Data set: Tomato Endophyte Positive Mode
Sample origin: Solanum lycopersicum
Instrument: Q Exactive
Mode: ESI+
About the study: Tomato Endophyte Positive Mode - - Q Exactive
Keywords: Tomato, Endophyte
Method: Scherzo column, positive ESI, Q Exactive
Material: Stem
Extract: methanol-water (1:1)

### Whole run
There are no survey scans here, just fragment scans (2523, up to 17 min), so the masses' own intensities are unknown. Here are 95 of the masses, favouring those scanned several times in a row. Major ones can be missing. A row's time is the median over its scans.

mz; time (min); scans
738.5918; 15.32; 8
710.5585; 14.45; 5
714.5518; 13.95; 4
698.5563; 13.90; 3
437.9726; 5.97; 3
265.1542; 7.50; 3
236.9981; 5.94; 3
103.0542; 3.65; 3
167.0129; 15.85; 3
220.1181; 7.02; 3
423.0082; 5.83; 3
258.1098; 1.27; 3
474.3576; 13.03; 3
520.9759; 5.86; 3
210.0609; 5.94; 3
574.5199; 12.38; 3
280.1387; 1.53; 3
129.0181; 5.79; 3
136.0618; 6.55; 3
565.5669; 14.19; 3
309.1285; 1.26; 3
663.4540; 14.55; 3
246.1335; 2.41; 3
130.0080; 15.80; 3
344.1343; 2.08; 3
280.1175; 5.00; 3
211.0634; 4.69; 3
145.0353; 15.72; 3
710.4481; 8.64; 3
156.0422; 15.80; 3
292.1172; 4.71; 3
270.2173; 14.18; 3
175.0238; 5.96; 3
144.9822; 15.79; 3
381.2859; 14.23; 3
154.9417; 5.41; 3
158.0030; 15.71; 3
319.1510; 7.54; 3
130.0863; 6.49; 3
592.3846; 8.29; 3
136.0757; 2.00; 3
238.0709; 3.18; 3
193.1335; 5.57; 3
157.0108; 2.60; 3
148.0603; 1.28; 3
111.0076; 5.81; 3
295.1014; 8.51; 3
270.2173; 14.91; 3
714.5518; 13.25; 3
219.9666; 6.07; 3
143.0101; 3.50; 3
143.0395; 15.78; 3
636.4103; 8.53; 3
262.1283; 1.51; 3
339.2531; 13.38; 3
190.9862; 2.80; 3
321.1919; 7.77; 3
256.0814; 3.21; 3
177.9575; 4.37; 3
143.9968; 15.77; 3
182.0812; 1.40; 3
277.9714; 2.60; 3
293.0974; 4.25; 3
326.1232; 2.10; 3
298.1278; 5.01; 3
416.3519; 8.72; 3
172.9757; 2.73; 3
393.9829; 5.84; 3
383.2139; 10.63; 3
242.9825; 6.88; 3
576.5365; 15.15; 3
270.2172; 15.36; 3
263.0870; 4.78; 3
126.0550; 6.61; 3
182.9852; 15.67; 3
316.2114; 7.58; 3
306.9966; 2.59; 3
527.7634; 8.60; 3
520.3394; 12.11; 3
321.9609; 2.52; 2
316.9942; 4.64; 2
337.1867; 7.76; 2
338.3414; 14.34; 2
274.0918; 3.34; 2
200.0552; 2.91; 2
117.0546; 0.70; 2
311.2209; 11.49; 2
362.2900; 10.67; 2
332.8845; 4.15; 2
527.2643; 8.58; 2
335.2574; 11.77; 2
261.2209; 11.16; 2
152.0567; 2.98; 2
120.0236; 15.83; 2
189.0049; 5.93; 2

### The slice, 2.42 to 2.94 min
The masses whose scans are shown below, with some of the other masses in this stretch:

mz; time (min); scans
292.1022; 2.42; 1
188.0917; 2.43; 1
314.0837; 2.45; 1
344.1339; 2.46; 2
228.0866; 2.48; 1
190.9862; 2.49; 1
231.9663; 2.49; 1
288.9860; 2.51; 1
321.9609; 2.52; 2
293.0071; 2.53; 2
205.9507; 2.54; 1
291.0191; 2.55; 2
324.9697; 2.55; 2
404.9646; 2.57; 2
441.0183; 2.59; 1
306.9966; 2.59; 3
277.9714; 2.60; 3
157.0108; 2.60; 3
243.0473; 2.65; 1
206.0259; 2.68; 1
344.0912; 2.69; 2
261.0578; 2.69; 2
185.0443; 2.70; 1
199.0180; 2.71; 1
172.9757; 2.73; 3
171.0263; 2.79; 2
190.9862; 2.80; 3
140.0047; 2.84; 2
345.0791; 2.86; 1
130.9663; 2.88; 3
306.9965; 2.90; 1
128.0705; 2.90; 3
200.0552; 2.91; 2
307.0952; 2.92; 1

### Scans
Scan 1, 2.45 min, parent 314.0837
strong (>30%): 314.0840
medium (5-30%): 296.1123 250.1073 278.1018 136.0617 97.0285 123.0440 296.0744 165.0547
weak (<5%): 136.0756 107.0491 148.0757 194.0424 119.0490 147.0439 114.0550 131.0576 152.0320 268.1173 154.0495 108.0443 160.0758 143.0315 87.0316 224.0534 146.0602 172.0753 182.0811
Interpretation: Neutral losses: H2O to 296.0744, C6H10O5 to 152.0320. By mass alone: 136.0756 C8H10NO+, 136.0617 C5H6N5+, 123.0440 C7H7O2+, 114.0550 C5H8NO2+, 108.0443 C6H6NO+, 107.0491 C7H7O+, 97.0285 C5H5O2+. Often a marker: 136.0756 (tyrosine immonium), 136.0617 (protonated adenine); isomers are possible.

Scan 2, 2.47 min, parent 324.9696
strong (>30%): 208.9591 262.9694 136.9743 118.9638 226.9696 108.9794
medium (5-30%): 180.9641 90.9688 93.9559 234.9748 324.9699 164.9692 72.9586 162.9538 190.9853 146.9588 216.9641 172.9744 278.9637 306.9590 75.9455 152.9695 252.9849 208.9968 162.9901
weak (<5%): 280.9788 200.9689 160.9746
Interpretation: Likely inorganic or metal-containing ion. Estimated probability 0.80.

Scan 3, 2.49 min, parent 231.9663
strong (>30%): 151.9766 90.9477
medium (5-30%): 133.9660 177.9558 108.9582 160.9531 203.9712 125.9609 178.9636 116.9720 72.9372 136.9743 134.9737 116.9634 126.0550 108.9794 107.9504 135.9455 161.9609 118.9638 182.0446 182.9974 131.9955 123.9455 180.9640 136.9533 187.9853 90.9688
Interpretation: Likely inorganic or metal-containing ion. Estimated probability 0.80.

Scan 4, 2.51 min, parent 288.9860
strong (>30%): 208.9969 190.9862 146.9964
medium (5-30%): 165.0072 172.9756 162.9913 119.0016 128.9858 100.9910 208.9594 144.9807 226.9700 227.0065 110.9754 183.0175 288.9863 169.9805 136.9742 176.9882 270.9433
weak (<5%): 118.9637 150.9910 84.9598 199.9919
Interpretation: Likely metal adduct ion. Estimated probability 0.66.

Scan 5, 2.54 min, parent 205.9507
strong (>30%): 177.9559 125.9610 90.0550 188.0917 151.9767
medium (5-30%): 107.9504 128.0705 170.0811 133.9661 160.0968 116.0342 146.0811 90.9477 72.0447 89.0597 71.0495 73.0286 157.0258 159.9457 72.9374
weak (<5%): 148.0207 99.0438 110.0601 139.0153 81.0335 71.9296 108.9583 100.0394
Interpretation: Reads as iron adduct ion (FeC4H6O6+). Estimated probability 0.95.

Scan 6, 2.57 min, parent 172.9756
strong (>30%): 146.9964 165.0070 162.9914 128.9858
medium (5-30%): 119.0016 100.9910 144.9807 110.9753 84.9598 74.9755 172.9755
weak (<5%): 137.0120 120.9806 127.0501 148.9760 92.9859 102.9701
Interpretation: Reads as calcium adduct ion (CaC4H5O5+). Estimated probability 0.86.

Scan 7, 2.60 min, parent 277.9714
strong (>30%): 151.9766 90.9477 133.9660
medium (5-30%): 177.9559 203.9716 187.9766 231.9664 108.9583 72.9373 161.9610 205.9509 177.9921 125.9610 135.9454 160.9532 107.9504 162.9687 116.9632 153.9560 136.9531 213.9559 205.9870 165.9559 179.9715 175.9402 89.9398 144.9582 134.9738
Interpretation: Likely inorganic or metal-containing ion. Estimated probability 0.80.

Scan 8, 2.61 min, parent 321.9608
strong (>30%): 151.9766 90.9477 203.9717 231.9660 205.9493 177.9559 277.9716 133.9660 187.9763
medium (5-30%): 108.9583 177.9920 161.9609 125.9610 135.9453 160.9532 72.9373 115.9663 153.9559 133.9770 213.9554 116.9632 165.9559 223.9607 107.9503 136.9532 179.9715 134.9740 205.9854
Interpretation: Likely inorganic or metal-containing ion. Estimated probability 0.80.

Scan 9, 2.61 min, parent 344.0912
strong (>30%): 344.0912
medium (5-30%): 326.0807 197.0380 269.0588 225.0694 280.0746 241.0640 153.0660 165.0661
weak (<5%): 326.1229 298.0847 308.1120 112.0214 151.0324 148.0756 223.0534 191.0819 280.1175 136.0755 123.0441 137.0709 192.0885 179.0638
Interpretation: C13H18N3O6S+; most likely C13H17N3O6S as [M+H]+. No structure assigned. Estimated probability 0.72.
Assigned peaks:
  112.0214 C5H6NS+
  148.0756 C9H10NO+ (loss of C4H8N2O5S)
  151.0324 C7H7N2S+ (loss of C6H11NO6)
  153.0660 C7H9N2O2+ (loss of C6H9NO4S)
  165.0661 C8H9N2O2+ (loss of C5H9NO4S)
  191.0819 C10H11N2O2+ (loss of C3H7NO4S)
  197.0380 C8H9N2O2S+ (loss of C5H9NO4)
  223.0534 C10H11N2O2S+ (loss of C3H7NO4)
  225.0694 C10H13N2O2S+ (loss of C3H5NO4)
  241.0640 C10H13N2O3S+ (loss of C3H5NO3)
  269.0588 C11H13N2O4S+ (loss of C2H5NO2)
  280.0746 C12H14N3O3S+ (loss of CH2O2 + H2O)
  298.0847 C12H16N3O4S+ (loss of CH2O2)
  326.0807 C13H16N3O5S+ (loss of H2O)
  344.0912 C13H18N3O6S+ (precursor)

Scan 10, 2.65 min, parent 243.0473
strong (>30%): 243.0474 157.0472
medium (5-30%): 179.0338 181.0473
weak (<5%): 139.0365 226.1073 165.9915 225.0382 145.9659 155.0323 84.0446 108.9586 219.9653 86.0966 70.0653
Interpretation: Ion formula probably C8H12NaO7+. This scan alone may not settle the call. Estimated probability 0.77.
Assigned peaks:
  139.0365 C5H8NaO3+ (loss of C3H4O4)
  155.0323 C5H8NaO4+ (loss of C3H4O3)
  157.0472 C5H10NaO4+ (loss of C3H2O3)
  181.0473 C7H10NaO4+ (loss of CH2O3)
  243.0474 C8H12NaO7+ (precursor)

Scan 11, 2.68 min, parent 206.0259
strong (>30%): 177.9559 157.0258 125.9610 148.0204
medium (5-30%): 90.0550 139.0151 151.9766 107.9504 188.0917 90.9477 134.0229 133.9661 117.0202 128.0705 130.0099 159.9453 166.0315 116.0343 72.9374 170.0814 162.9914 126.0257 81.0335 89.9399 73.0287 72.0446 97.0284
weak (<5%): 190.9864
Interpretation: By mass alone: 81.0335 C5H5O+.

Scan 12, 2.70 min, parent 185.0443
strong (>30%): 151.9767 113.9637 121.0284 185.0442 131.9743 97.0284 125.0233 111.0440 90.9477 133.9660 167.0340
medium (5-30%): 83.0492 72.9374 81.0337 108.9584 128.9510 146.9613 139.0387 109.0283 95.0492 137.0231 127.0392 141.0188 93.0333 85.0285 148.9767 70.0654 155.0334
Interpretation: The ion is C8H9O5+. Estimated probability 0.99.
Assigned peaks:
  81.0337 C5H5O+ (loss of C3H4O4)
  83.0492 C5H7O+ (loss of C3H2O4)
  85.0285 C4H5O2+ (loss of C4H4O3)
  93.0333 C6H5O+ (loss of C2H4O4)
  95.0492 C6H7O+ (loss of C2H2O4)
  97.0284 C5H5O2+ (loss of C3H4O3)
  109.0283 C6H5O2+ (loss of C2H4O3)
  111.0440 C6H7O2+ (loss of C2H2O3)
  121.0284 C7H5O2+ (loss of CH2O2 + H2O)
  125.0233 C6H5O3+ (loss of C2H4O2)
  127.0392 C6H7O3+ (loss of C2H2O2)
  137.0231 C7H5O3+ (loss of CH4O2)
  139.0387 C7H7O3+ (loss of CH2O2)
  141.0188 C6H5O4+ (loss of C2H4O)
  155.0334 C7H7O4+ (loss of CH2O)
  167.0340 C8H7O4+ (loss of H2O)
  185.0442 C8H9O5+ (precursor)

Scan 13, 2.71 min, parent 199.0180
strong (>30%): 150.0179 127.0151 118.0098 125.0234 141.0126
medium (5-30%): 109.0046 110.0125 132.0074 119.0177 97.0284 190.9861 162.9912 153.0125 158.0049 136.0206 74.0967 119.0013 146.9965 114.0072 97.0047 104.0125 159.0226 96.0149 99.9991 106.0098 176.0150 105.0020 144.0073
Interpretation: Neutral losses: CH2O2 to 153.0125. By mass alone: 125.0234 C6H5O3+, 97.0284 C5H5O2+.

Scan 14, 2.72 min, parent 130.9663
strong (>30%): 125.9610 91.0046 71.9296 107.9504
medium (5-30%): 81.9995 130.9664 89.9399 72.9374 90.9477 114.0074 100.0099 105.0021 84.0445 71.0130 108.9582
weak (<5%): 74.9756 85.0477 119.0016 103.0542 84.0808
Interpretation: Reads as iron adduct ion (FeC2H5NO2+). Estimated probability 0.97.

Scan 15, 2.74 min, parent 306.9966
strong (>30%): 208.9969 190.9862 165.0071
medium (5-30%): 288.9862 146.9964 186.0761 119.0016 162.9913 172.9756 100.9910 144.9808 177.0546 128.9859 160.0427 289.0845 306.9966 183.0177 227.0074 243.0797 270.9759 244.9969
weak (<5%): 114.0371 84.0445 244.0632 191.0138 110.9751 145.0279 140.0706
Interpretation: Reads as calcium adduct ion (CaC8H11O10+). Estimated probability 0.57.

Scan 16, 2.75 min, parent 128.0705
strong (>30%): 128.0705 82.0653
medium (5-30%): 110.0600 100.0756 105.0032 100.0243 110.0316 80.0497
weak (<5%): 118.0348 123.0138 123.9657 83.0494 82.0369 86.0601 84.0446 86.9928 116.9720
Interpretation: The ion is C6H10NO2+. Estimated probability 0.97.
Assigned peaks:
  80.0497 C5H6N+ (loss of CH4O2)
  82.0653 C5H8N+ (loss of CH2O2)
  83.0494 C5H7O+ (loss of CH3NO)
  86.0601 C4H8NO+ (loss of C2H2O)
  100.0756 C5H10NO+ (loss of CO)
  110.0600 C6H8NO+ (loss of H2O)
  128.0705 C6H10NO2+ (precursor)

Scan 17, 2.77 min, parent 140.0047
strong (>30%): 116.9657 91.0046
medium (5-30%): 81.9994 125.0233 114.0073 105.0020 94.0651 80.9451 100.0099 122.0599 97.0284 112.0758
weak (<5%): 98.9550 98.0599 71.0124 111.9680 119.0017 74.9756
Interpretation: Not annotated.

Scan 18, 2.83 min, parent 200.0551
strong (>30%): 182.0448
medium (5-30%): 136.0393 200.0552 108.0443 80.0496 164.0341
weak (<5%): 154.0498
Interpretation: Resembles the [M+H]+ spectrum of 2,3,4-Trihydroxybenzoic acid (O=C(O)c1ccc(O)c(O)c1O, m/z 171.0288); the precursor differs by +CH3N. Formula C8H9NO5, [M+H]+. Treat the relationship as a lead only.
Assigned peaks:
  80.0496 C5H6N+ (loss of C3H4O5)
  108.0443 C6H6NO+ (loss of C2H4O4)
  136.0393 C7H6NO2+ (loss of CH2O2 + H2O)
  154.0498 C7H8NO3+ (loss of CH2O2)
  164.0341 C8H6NO3+ (loss of 2 H2O)
  182.0448 C8H8NO4+ (loss of H2O)
  200.0552 C8H10NO5+ (precursor)

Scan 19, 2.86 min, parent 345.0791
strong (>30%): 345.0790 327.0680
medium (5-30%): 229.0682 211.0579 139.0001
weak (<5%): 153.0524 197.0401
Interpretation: C12H18NaO10+; most likely C12H18O10 as [M+Na]+. No structure assigned. Estimated probability 0.98.
Possible structures for C12H18O10 [M+Na]+ (probability):
  Lepidimoic acid, CC1OC(O)C(OC2OC(C(=O)O)=CC(O)C2O)C(O)C1O: 37%
  CC(O)C(O)C(O)C(C=O)OC1OC(C(=O)O)=CC(O)C1O: 14%
  CC(O)C1OC(O)C(OC2OC(C(=O)O)=CC(O)C2O)C1O: 4%
  not listed: 45%
Assigned peaks:
  139.0001 C4H4NaO4+
  153.0524 C6H10NaO3+ (loss of C6H8O7)
  211.0579 C8H12NaO5+ (loss of C4H6O5)
  229.0682 C8H14NaO6+ (loss of C4H4O4)
  327.0680 C12H16NaO9+ (loss of H2O)
  345.0790 C12H18NaO10+ (precursor)

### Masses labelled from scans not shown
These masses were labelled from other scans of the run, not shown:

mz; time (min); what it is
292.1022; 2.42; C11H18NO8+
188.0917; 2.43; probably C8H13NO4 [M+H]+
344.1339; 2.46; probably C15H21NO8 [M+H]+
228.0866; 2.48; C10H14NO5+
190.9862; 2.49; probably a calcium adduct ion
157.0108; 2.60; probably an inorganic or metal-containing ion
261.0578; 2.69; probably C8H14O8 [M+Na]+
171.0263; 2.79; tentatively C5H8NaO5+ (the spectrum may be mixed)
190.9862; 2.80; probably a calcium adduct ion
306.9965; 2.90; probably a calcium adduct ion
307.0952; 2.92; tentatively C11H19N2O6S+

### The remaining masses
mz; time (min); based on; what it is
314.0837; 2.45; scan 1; unknown
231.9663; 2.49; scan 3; probably an inorganic or metal-containing ion
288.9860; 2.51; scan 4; probably a metal adduct ion
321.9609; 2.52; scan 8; probably an inorganic or metal-containing ion
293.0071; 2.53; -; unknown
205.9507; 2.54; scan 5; probably an iron adduct ion
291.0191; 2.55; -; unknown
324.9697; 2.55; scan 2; probably an inorganic or metal-containing ion
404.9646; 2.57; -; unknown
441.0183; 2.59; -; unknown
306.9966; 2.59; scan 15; probably a calcium adduct ion
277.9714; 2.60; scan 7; probably an inorganic or metal-containing ion
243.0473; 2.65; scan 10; tentatively C8H12NaO7+
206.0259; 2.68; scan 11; unknown
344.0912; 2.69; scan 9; probably C13H17N3O6S [M+H]+
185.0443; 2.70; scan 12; C8H9O5+
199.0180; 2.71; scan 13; unknown
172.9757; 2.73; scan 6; probably a calcium adduct ion
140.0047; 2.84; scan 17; unknown
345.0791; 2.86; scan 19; probably C12H18O10 [M+Na]+
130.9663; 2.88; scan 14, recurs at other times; probably an iron adduct ion (perhaps background, or a peak's tail)
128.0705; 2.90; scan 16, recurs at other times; C6H10NO2+ (perhaps background, or a peak's tail)
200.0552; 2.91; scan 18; probably C8H9NO5 [M+H]+